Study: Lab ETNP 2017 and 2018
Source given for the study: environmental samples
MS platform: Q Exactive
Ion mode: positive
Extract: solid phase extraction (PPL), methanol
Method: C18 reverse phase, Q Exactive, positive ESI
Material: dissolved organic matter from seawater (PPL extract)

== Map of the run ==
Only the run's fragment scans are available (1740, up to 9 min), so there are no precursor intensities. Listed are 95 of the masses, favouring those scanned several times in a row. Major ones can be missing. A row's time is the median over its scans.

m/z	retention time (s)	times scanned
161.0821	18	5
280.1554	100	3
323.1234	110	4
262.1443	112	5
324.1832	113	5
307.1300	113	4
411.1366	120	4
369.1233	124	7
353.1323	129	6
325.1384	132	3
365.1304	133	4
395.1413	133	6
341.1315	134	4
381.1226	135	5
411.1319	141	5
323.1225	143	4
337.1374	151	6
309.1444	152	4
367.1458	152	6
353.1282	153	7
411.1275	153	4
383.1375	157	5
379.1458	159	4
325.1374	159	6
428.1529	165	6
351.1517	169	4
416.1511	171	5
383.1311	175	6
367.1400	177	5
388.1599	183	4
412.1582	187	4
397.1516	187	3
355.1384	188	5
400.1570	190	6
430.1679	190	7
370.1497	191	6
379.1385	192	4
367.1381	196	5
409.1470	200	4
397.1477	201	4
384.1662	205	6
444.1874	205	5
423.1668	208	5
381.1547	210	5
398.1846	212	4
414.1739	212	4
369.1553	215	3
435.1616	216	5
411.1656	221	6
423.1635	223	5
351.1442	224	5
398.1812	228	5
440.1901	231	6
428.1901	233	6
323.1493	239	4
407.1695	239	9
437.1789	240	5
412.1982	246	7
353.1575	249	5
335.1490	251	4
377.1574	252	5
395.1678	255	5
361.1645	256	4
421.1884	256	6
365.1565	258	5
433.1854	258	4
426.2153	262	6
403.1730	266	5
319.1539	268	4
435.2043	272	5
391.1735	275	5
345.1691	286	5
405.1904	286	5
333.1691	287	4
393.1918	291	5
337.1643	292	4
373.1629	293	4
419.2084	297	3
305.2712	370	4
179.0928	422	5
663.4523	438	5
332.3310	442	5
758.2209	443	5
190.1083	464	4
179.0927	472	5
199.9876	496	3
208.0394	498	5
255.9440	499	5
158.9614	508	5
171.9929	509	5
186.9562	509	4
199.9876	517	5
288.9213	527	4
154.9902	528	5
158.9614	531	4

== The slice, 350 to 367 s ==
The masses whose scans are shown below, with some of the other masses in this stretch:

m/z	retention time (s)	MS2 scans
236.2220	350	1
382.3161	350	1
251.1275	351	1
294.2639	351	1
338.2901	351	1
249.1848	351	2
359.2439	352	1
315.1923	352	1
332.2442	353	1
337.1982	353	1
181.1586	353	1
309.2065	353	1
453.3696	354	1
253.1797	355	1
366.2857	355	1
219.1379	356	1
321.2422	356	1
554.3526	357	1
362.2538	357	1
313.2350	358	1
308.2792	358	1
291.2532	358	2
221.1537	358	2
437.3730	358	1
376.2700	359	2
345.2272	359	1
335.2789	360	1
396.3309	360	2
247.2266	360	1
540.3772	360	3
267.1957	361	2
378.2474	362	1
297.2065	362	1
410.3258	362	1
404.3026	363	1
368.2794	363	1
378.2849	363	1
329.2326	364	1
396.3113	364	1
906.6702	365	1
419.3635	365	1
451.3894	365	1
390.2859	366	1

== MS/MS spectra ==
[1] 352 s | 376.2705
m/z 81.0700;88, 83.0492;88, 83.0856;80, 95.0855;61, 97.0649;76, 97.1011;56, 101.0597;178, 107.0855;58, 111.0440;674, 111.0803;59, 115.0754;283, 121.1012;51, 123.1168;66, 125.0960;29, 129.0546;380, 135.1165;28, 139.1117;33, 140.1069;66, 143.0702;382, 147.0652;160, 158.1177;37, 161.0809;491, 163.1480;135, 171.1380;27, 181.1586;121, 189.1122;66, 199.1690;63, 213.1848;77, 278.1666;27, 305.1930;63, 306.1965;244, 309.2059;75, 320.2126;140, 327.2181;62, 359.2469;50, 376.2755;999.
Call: Small ions: 163.1480 C12H19+, 161.0809 C7H13O4+, 158.1177 C8H16NO2+, 147.0652 C6H11O4+, 143.0702 C7H11O3+, 140.1069 C8H14NO+, 129.0546 C6H9O3+, 123.1168 C9H15+, 121.1012 C9H13+, 115.0754 C6H11O2+, 111.0803 C7H11O+, 111.0440 C6H7O2+, 107.0855 C8H11+, 101.0597 C5H9O2+, 97.1011 C7H13+, 97.0649 C6H9O+, 95.0855 C7H11+, 83.0856 C6H11+, 83.0492 C5H7O+, 81.0700 C6H9+. Tentative formulas, best first: C19H38NO6+ 0.36.

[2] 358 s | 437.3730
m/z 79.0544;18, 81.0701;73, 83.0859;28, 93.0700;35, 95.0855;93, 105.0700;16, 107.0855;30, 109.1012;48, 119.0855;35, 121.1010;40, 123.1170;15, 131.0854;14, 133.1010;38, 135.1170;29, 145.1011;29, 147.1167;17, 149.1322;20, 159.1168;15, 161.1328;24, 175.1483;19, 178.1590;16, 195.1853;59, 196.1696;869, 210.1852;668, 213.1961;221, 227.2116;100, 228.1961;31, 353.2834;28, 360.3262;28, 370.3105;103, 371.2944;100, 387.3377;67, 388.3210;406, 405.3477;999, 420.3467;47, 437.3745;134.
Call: Ion formula C26H49N2O3+; adduct and structure open.
Peak assignments: m/z 437.3745 C26H49N2O3+ precursor; m/z 420.3467 C26H46NO3+; m/z 405.3477 C25H45N2O2+; m/z 388.3210 C25H42NO2+; m/z 387.3377 C25H43N2O+; m/z 370.3105 C25H40NO+; m/z 227.2116 C13H27N2O+; m/z 213.1961 C12H25N2O+; m/z 210.1852 C13H24NO+; m/z 196.1696 C12H22NO+; m/z 195.1853 C12H23N2+; m/z 121.1010 C9H13+; m/z 109.1012 C8H13+; m/z 95.0855 C7H11+; m/z 81.0701 C6H9+

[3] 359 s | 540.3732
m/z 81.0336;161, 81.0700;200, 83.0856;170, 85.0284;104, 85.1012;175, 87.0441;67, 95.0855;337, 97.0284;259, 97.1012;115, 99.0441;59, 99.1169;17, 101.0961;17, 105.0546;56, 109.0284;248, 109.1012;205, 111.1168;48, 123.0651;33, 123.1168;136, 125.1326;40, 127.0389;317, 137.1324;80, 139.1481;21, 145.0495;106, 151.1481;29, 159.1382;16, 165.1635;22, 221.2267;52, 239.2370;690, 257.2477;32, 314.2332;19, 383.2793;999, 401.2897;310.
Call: C26H54NO10+; most likely C26H50O10 as [M+NH4]+. No structure assigned.
Peak assignments: m/z 239.2370 C16H31O+; m/z 221.2267 C16H29+; m/z 145.0495 C6H9O4+; m/z 137.1324 C10H17+; m/z 127.0389 C6H7O3+; m/z 125.1326 C9H17+; m/z 123.1168 C9H15+; m/z 111.1168 C8H15+; m/z 109.1012 C8H13+; m/z 109.0284 C6H5O2+; m/z 105.0546 C4H9O3+; m/z 99.0441 C5H7O2+; m/z 97.1012 C7H13+; m/z 97.0284 C5H5O2+; m/z 95.0855 C7H11+; m/z 87.0441 C4H7O2+; m/z 85.1012 C6H13+; m/z 85.0284 C4H5O2+; m/z 83.0856 C6H11+; m/z 81.0700 C6H9+; m/z 81.0336 C5H5O+

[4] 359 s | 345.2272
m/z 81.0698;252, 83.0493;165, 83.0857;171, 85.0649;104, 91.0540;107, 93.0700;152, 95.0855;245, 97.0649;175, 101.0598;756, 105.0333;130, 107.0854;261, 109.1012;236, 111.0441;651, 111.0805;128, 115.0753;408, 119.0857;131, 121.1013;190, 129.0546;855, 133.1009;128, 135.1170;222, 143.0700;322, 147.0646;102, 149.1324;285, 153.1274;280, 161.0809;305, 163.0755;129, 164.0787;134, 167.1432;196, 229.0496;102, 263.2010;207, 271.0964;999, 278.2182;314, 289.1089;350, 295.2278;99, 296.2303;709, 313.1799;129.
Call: Ion formula probably C18H33O6+. Another ion of the same compound would help confirm this.
Peak assignments: m/z 263.2010 C17H27O2+; m/z 167.1432 C11H19O+; m/z 163.0755 C10H11O2+; m/z 161.0809 C7H13O4+; m/z 153.1274 C10H17O+; m/z 149.1324 C11H17+; m/z 147.0646 C6H11O4+; m/z 143.0700 C7H11O3+; m/z 135.1170 C10H15+; m/z 133.1009 C10H13+; m/z 129.0546 C6H9O3+; m/z 121.1013 C9H13+; m/z 119.0857 C9H11+; m/z 115.0753 C6H11O2+; m/z 111.0805 C7H11O+; m/z 111.0441 C6H7O2+; m/z 109.1012 C8H13+; m/z 107.0854 C8H11+; m/z 105.0333 C7H5O+; m/z 101.0598 C5H9O2+; m/z 97.0649 C6H9O+; m/z 95.0855 C7H11+; m/z 93.0700 C7H9+; m/z 91.0540 C7H7+; m/z 85.0649 C5H9O+; m/z 83.0857 C6H11+; m/z 83.0493 C5H7O+; m/z 81.0698 C6H9+

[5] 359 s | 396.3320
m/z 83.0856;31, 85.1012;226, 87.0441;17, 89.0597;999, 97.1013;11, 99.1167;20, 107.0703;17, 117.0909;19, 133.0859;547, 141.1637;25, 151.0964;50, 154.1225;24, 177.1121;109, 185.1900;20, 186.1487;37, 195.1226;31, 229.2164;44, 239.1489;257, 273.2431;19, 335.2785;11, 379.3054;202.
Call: [M+NH4]+ of C20H42O6; a weak lead is 2-[2-[2-[2-(2-decoxyethoxy)ethoxy]ethoxy]ethoxy]ethanol, CCCCCCCCCCOCCOCCOCCOCCOCCO or something close to it.
Peak assignments: m/z 379.3054 C20H43O6+; m/z 239.1489 C10H23O6+; m/z 177.1121 C8H17O4+; m/z 151.0964 C6H15O4+; m/z 133.0859 C6H13O3+; m/z 89.0597 C4H9O2+; m/z 85.1012 C6H13+

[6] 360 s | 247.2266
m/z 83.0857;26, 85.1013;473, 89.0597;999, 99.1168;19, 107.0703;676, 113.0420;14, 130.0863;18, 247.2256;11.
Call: [M+H]+ of C14H30O3; a weak lead is 2-(2-decoxyethoxy)ethanol, CCCCCCCCCCOCCOCCO or something close to it.
Peak assignments: m/z 247.2256 C14H31O3+ precursor; m/z 107.0703 C4H11O3+; m/z 85.1013 C6H13+

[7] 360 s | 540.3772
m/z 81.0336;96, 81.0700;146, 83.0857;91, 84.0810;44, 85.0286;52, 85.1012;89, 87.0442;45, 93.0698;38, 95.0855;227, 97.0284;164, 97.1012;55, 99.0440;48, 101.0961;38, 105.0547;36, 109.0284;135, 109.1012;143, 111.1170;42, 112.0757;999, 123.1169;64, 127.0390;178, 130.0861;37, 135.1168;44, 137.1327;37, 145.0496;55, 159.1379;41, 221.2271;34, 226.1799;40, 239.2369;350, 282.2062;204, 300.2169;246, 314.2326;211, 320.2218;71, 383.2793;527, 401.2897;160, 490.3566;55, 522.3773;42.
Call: Small ions: 145.0496 C6H9O4+, 127.0390 C6H7O3+, 123.1169 C9H15+, 112.0757 C6H10NO+, 109.1012 C8H13+, 109.0284 C6H5O2+, 97.1012 C7H13+, 97.0284 C5H5O2+, 95.0855 C7H11+, 85.1012 C6H13+, 85.0286 C4H5O2+, 83.0857 C6H11+, 81.0700 C6H9+, 81.0336 C5H5O+. Tentative formulas, best first: C30H51N3NaO4+ 0.09.

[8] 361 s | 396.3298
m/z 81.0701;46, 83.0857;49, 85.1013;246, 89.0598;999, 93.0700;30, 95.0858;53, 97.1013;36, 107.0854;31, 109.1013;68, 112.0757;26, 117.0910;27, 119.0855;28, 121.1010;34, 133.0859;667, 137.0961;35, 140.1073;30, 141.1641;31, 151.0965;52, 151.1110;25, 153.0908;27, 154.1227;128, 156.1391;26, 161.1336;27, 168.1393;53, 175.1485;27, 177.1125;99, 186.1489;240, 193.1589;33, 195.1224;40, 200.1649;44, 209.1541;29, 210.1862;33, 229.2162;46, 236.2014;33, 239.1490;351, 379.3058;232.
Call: Ion formula C20H46NO6+; adduct and structure open.
Peak assignments: m/z 379.3058 C20H43O6+; m/z 239.1490 C10H23O6+; m/z 200.1649 C11H22NO2+; m/z 186.1489 C10H20NO2+; m/z 177.1125 C8H17O4+; m/z 168.1393 C10H18NO+; m/z 154.1227 C9H16NO+; m/z 151.0965 C6H15O4+; m/z 133.0859 C6H13O3+; m/z 109.1013 C8H13+; m/z 95.0858 C7H11+; m/z 89.0598 C4H9O2+; m/z 85.1013 C6H13+; m/z 83.0857 C6H11+; m/z 81.0701 C6H9+

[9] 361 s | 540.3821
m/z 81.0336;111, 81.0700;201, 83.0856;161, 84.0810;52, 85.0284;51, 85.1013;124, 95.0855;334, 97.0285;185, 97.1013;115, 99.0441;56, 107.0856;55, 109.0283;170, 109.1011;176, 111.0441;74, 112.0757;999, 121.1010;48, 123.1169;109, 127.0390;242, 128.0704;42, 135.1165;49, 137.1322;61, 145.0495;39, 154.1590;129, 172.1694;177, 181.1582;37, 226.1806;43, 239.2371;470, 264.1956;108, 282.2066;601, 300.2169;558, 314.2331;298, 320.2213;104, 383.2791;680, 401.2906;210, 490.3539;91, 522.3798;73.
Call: Small ions: 172.1694 C10H22NO+, 154.1590 C10H20N+, 137.1322 C10H17+, 127.0390 C6H7O3+, 123.1169 C9H15+, 112.0757 C6H10NO+, 111.0441 C6H7O2+, 109.1011 C8H13+, 109.0283 C6H5O2+, 107.0856 C8H11+, 99.0441 C5H7O2+, 97.1013 C7H13+, 97.0285 C5H5O2+, 95.0855 C7H11+, 85.1013 C6H13+, 85.0284 C4H5O2+, 84.0810 C5H10N+, 83.0856 C6H11+, 81.0700 C6H9+, 81.0336 C5H5O+. Tentative formulas, best first: C29H54N3O4S+ 0.12.

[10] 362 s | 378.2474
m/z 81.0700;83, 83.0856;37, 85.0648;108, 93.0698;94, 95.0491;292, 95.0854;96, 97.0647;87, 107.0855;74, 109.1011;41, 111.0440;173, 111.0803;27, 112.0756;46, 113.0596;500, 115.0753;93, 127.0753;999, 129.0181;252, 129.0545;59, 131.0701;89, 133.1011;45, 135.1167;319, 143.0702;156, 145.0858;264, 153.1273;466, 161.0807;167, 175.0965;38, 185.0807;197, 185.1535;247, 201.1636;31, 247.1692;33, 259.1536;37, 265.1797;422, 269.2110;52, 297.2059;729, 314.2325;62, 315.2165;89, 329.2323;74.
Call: C18H36NO7+; most likely C18H32O7 as [M+NH4]+. No structure assigned.
Peak assignments: m/z 315.2165 C17H31O5+; m/z 314.2325 C17H32NO4+; m/z 297.2059 C17H29O4+; m/z 269.2110 C16H29O3+; m/z 265.1797 C16H25O3+; m/z 185.1535 C11H21O2+; m/z 185.0807 C9H13O4+; m/z 161.0807 C7H13O4+; m/z 153.1273 C10H17O+; m/z 145.0858 C7H13O3+; m/z 143.0702 C7H11O3+; m/z 135.1167 C10H15+; m/z 133.1011 C10H13+; m/z 131.0701 C6H11O3+; m/z 129.0545 C6H9O3+; m/z 129.0181 C5H5O4+; m/z 127.0753 C7H11O2+; m/z 115.0753 C6H11O2+; m/z 113.0596 C6H9O2+; m/z 111.0440 C6H7O2+; m/z 109.1011 C8H13+; m/z 107.0855 C8H11+; m/z 97.0647 C6H9O+; m/z 95.0854 C7H11+; m/z 95.0491 C6H7O+; m/z 93.0698 C7H9+; m/z 85.0648 C5H9O+; m/z 81.0700 C6H9+

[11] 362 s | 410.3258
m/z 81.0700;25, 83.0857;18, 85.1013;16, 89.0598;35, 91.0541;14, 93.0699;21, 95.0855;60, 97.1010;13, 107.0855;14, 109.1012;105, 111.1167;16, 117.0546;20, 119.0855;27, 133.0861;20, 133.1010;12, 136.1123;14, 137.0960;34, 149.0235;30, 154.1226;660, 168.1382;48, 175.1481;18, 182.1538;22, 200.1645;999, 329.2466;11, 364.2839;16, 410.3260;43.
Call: Ion formula C24H44NO4+; adduct and structure open.
Peak assignments: m/z 410.3260 C24H44NO4+ precursor; m/z 200.1645 C11H22NO2+; m/z 168.1382 C10H18NO+; m/z 154.1226 C9H16NO+; m/z 109.1012 C8H13+; m/z 95.0855 C7H11+

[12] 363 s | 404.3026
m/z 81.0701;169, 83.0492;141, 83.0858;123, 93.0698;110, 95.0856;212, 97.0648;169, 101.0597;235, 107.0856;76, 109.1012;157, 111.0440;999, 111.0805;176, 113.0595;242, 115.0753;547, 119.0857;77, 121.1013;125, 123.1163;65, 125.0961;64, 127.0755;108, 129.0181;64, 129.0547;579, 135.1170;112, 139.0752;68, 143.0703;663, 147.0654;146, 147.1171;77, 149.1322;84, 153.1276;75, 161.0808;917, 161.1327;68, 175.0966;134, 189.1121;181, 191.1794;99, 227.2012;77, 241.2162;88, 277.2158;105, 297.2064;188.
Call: C21H42NO6+; most likely C21H38O6 as [M+NH4]+. No structure assigned.
Peak assignments: m/z 277.2158 C18H29O2+; m/z 241.2162 C15H29O2+; m/z 227.2012 C14H27O2+; m/z 191.1794 C14H23+; m/z 189.1121 C9H17O4+; m/z 175.0966 C8H15O4+; m/z 161.1327 C12H17+; m/z 161.0808 C7H13O4+; m/z 153.1276 C10H17O+; m/z 149.1322 C11H17+; m/z 147.1171 C11H15+; m/z 147.0654 C6H11O4+; m/z 143.0703 C7H11O3+; m/z 139.0752 C8H11O2+; m/z 135.1170 C10H15+; m/z 129.0547 C6H9O3+; m/z 129.0181 C5H5O4+; m/z 127.0755 C7H11O2+; m/z 125.0961 C8H13O+; m/z 123.1163 C9H15+; m/z 121.1013 C9H13+; m/z 119.0857 C9H11+; m/z 115.0753 C6H11O2+; m/z 113.0595 C6H9O2+; m/z 111.0805 C7H11O+; m/z 111.0440 C6H7O2+; m/z 109.1012 C8H13+; m/z 107.0856 C8H11+; m/z 101.0597 C5H9O2+; m/z 97.0648 C6H9O+; m/z 95.0856 C7H11+; m/z 93.0698 C7H9+; m/z 83.0858 C6H11+; m/z 83.0492 C5H7O+; m/z 81.0701 C6H9+

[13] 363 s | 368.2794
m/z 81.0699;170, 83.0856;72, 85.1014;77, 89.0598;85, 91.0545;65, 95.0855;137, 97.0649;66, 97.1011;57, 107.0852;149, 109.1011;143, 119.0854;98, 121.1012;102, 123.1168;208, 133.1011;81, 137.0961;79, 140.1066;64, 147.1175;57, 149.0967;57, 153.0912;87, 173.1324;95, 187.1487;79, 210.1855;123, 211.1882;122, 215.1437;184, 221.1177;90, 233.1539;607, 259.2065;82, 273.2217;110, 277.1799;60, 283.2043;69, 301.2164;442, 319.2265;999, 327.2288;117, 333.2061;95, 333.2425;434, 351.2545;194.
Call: C21H38NO4+; most likely C21H34O4 as [M+NH4]+. No structure assigned.
Peak assignments: m/z 333.2425 C21H33O3+; m/z 319.2265 C20H31O3+; m/z 301.2164 C20H29O2+; m/z 273.2217 C19H29O+; m/z 259.2065 C18H27O+; m/z 210.1855 C13H24NO+; m/z 187.1487 C14H19+; m/z 173.1324 C13H17+; m/z 153.0912 C9H13O2+; m/z 149.0967 C10H13O+; m/z 147.1175 C11H15+; m/z 137.0961 C9H13O+; m/z 133.1011 C10H13+; m/z 123.1168 C9H15+; m/z 121.1012 C9H13+; m/z 119.0854 C9H11+; m/z 109.1011 C8H13+; m/z 107.0852 C8H11+; m/z 97.1011 C7H13+; m/z 97.0649 C6H9O+; m/z 95.0855 C7H11+; m/z 91.0545 C7H7+; m/z 85.1014 C6H13+; m/z 83.0856 C6H11+; m/z 81.0699 C6H9+

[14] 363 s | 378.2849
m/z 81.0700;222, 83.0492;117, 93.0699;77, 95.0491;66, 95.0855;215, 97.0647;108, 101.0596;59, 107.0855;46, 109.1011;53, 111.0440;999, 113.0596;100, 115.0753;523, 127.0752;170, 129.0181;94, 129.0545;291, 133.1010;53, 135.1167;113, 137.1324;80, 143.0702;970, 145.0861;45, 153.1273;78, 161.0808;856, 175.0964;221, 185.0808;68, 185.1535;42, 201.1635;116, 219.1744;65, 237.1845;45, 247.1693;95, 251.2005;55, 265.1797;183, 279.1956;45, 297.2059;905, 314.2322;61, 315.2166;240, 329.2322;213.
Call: C19H40NO6+; most likely C19H36O6 as [M+NH4]+. No structure assigned.
Peak assignments: m/z 329.2322 C18H33O5+; m/z 315.2166 C17H31O5+; m/z 314.2322 C17H32NO4+; m/z 297.2059 C17H29O4+; m/z 279.1956 C17H27O3+; m/z 265.1797 C16H25O3+; m/z 251.2005 C16H27O2+; m/z 247.1693 C16H23O2+; m/z 201.1635 C15H21+; m/z 185.1535 C11H21O2+; m/z 185.0808 C9H13O4+; m/z 175.0964 C8H15O4+; m/z 161.0808 C7H13O4+; m/z 153.1273 C10H17O+; m/z 145.0861 C7H13O3+; m/z 143.0702 C7H11O3+; m/z 137.1324 C10H17+; m/z 135.1167 C10H15+; m/z 133.1010 C10H13+; m/z 129.0545 C6H9O3+; m/z 129.0181 C5H5O4+; m/z 127.0752 C7H11O2+; m/z 115.0753 C6H11O2+; m/z 113.0596 C6H9O2+; m/z 111.0440 C6H7O2+; m/z 109.1011 C8H13+; m/z 107.0855 C8H11+; m/z 101.0596 C5H9O2+; m/z 97.0647 C6H9O+; m/z 95.0855 C7H11+; m/z 95.0491 C6H7O+; m/z 93.0699 C7H9+; m/z 83.0492 C5H7O+; m/z 81.0700 C6H9+

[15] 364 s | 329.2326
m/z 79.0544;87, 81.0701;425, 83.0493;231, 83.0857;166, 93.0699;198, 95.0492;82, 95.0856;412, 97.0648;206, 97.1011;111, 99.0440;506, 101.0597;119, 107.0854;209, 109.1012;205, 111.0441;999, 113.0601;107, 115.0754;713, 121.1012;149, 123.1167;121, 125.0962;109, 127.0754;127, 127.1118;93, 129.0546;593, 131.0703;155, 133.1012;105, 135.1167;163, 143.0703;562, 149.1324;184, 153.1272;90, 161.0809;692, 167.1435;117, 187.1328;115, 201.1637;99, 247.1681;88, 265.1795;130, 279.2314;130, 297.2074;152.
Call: C18H33O5+; most likely C18H32O5 as [M+H]+. No structure assigned.
Peak assignments: m/z 265.1795 C16H25O3+; m/z 201.1637 C15H21+; m/z 187.1328 C10H19O3+; m/z 167.1435 C11H19O+; m/z 161.0809 C7H13O4+; m/z 153.1272 C10H17O+; m/z 149.1324 C11H17+; m/z 143.0703 C7H11O3+; m/z 135.1167 C10H15+; m/z 133.1012 C10H13+; m/z 131.0703 C6H11O3+; m/z 129.0546 C6H9O3+; m/z 127.1118 C8H15O+; m/z 127.0754 C7H11O2+; m/z 125.0962 C8H13O+; m/z 123.1167 C9H15+; m/z 121.1012 C9H13+; m/z 115.0754 C6H11O2+; m/z 113.0601 C6H9O2+; m/z 111.0441 C6H7O2+; m/z 109.1012 C8H13+; m/z 107.0854 C8H11+; m/z 101.0597 C5H9O2+; m/z 99.0440 C5H7O2+; m/z 97.1011 C7H13+; m/z 97.0648 C6H9O+; m/z 95.0856 C7H11+; m/z 95.0492 C6H7O+; m/z 93.0699 C7H9+; m/z 83.0857 C6H11+; m/z 83.0493 C5H7O+; m/z 81.0701 C6H9+; m/z 79.0544 C6H7+

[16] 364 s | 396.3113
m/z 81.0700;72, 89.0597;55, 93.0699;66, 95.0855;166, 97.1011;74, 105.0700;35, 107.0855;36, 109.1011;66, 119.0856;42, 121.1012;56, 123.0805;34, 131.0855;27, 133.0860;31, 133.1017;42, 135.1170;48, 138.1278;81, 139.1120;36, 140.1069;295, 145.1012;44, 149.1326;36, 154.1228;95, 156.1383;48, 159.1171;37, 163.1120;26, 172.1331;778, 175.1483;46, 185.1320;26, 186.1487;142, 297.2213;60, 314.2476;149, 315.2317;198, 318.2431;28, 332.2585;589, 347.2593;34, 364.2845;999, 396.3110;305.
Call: Ion formula C23H42NO4+; adduct and structure open.
Peak assignments: m/z 396.3110 C23H42NO4+ precursor; m/z 364.2845 C22H38NO3+; m/z 332.2585 C21H34NO2+; m/z 315.2317 C21H31O2+; m/z 314.2476 C21H32NO+; m/z 297.2213 C21H29O+; m/z 186.1487 C10H20NO2+; m/z 175.1483 C13H19+; m/z 172.1331 C9H18NO2+; m/z 156.1383 C9H18NO+; m/z 154.1228 C9H16NO+; m/z 145.1012 C11H13+; m/z 140.1069 C8H14NO+; m/z 138.1278 C9H16N+; m/z 135.1170 C10H15+; m/z 133.1017 C10H13+; m/z 121.1012 C9H13+; m/z 119.0856 C9H11+; m/z 109.1011 C8H13+; m/z 97.1011 C7H13+; m/z 95.0855 C7H11+; m/z 93.0699 C7H9+; m/z 81.0700 C6H9+

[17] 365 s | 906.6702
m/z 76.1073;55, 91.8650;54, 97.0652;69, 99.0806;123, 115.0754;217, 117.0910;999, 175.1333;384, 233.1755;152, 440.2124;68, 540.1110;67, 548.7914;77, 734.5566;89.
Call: Likely CC(O)COC(C)COC(C)COC(C)COC(C)COC(C)COC(C)COC(C)COC(C)COC(C)COC(C)COC(C)COC(C)COC(C)COC(C)CO (C45H92O16, [M+NH4]+). Likely class: Organooxygen compounds.
Peak assignments: m/z 440.2124 C18H34NO11+; m/z 233.1755 C12H25O4+; m/z 175.1333 C9H19O3+; m/z 117.0910 C6H13O2+; m/z 115.0754 C6H11O2+; m/z 99.0806 C6H11O+; m/z 97.0652 C6H9O+
Possible structures for C45H92O16 [M+NH4]+ (probability): CC(O)COC(C)COC(C)COC(C)COC(C)COC(C)COC(C)COC(C)COC(C)COC(C)COC(C)COC(C)COC(C)COC(C)COC(C)CO 75%; none of these 25%

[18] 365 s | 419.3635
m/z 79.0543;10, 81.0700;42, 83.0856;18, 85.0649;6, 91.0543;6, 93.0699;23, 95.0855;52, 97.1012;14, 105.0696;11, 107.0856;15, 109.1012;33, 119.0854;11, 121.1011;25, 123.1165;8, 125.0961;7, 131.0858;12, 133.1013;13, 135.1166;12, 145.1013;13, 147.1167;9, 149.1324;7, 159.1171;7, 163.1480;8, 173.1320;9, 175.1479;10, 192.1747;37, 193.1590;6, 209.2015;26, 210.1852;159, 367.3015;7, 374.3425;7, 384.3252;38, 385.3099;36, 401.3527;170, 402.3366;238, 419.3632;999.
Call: Ion formula C26H47N2O2+; adduct and structure open.
Peak assignments: m/z 419.3632 C26H47N2O2+ precursor; m/z 402.3366 C26H44NO2+; m/z 401.3527 C26H45N2O+; m/z 384.3252 C26H42NO+; m/z 210.1852 C13H24NO+; m/z 209.2015 C13H25N2+; m/z 192.1747 C13H22N+; m/z 175.1479 C13H19+; m/z 145.1013 C11H13+; m/z 135.1166 C10H15+; m/z 133.1013 C10H13+; m/z 131.0858 C10H11+; m/z 121.1011 C9H13+; m/z 119.0854 C9H11+; m/z 109.1012 C8H13+; m/z 107.0856 C8H11+; m/z 105.0696 C8H9+; m/z 97.1012 C7H13+; m/z 95.0855 C7H11+; m/z 93.0699 C7H9+; m/z 83.0856 C6H11+; m/z 81.0700 C6H9+; m/z 79.0543 C6H7+

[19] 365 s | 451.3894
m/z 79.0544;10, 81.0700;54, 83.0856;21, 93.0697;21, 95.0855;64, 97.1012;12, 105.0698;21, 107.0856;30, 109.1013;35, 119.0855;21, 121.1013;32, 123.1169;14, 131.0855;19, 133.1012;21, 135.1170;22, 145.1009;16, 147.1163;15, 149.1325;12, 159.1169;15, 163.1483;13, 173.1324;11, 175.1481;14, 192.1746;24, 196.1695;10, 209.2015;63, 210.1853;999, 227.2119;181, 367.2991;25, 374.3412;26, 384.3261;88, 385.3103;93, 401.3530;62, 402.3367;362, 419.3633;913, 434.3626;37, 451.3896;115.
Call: Ion formula C27H51N2O3+; adduct and structure open.
Peak assignments: m/z 451.3896 C27H51N2O3+ precursor; m/z 419.3633 C26H47N2O2+; m/z 402.3367 C26H44NO2+; m/z 401.3530 C26H45N2O+; m/z 384.3261 C26H42NO+; m/z 227.2119 C13H27N2O+; m/z 210.1853 C13H24NO+; m/z 209.2015 C13H25N2+; m/z 95.0855 C7H11+; m/z 81.0700 C6H9+

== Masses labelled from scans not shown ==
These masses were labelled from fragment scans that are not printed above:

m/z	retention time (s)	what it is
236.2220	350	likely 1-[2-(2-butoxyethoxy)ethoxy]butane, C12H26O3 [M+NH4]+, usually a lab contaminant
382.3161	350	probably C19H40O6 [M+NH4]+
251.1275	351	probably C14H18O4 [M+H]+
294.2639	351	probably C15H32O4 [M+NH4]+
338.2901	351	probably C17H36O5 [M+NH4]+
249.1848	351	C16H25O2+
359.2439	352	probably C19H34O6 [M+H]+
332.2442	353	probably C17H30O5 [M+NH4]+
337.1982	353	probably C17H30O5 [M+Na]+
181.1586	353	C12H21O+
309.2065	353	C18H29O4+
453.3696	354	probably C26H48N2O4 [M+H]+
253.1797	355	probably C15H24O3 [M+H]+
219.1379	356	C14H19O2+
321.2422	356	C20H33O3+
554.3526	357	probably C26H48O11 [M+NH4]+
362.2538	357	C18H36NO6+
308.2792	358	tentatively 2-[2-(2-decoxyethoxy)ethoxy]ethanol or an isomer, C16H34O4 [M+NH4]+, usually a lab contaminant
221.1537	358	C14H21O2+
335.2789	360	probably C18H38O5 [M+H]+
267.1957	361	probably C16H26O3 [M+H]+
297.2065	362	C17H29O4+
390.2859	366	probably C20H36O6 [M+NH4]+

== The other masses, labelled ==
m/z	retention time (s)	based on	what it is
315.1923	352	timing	probably [M+K]+ of the molecule that gives 294.2639 (C15H32O4)
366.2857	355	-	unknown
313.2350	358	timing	probably [M+Na]+ of the molecule that gives 308.2792 (tentatively 2-[2-(2-decoxyethoxy)ethoxy]ethanol or an isomer), usually a lab contaminant
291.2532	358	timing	probably [M+H]+ of the molecule that gives 308.2792 (tentatively 2-[2-(2-decoxyethoxy)ethoxy]ethanol or an isomer), usually a lab contaminant
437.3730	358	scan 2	C26H49N2O3+
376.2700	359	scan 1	unknown
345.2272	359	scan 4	tentatively C18H33O6+
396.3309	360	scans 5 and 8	tentatively 2-[2-[2-[2-(2-decoxyethoxy)ethoxy]ethoxy]ethoxy]ethanol or an isomer, C20H42O6 [M+NH4]+, usually a lab contaminant
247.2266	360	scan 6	tentatively 2-(2-decoxyethoxy)ethanol or an isomer, C14H30O3 [M+H]+, usually a lab contaminant
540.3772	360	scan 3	probably C26H50O10 [M+NH4]+
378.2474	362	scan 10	probably C18H32O7 [M+NH4]+
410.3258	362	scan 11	C24H44NO4+
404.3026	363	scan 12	probably C21H38O6 [M+NH4]+
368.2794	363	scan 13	probably C21H34O4 [M+NH4]+
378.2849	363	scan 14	probably C19H36O6 [M+NH4]+
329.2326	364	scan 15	probably C18H32O5 [M+H]+
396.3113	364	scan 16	C23H42NO4+
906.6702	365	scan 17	likely CC(O)COC(C)COC(C)COC(C)COC(C)COC(C)COC(C)COC(C)COC(C)COC(C)COC(C)COC(C)COC(C)COC(C)COC(C)CO, C45H92O16 [M+NH4]+, usually a lab contaminant
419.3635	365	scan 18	C26H47N2O2+
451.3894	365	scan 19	C27H51N2O3+

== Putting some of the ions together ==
- At 351 s, 2 masses probably come from one molecule, C15H32O4: 294.2639 [M+NH4]+ and 315.1923 [M+K]+.
- At 358 s, 3 masses probably come from one molecule, tentatively 2-[2-(2-decoxyethoxy)ethoxy]ethanol or an isomer (C16H34O4), usually a lab contaminant: 308.2792 [M+NH4]+, 291.2532 [M+H]+ and 313.2350 [M+Na]+.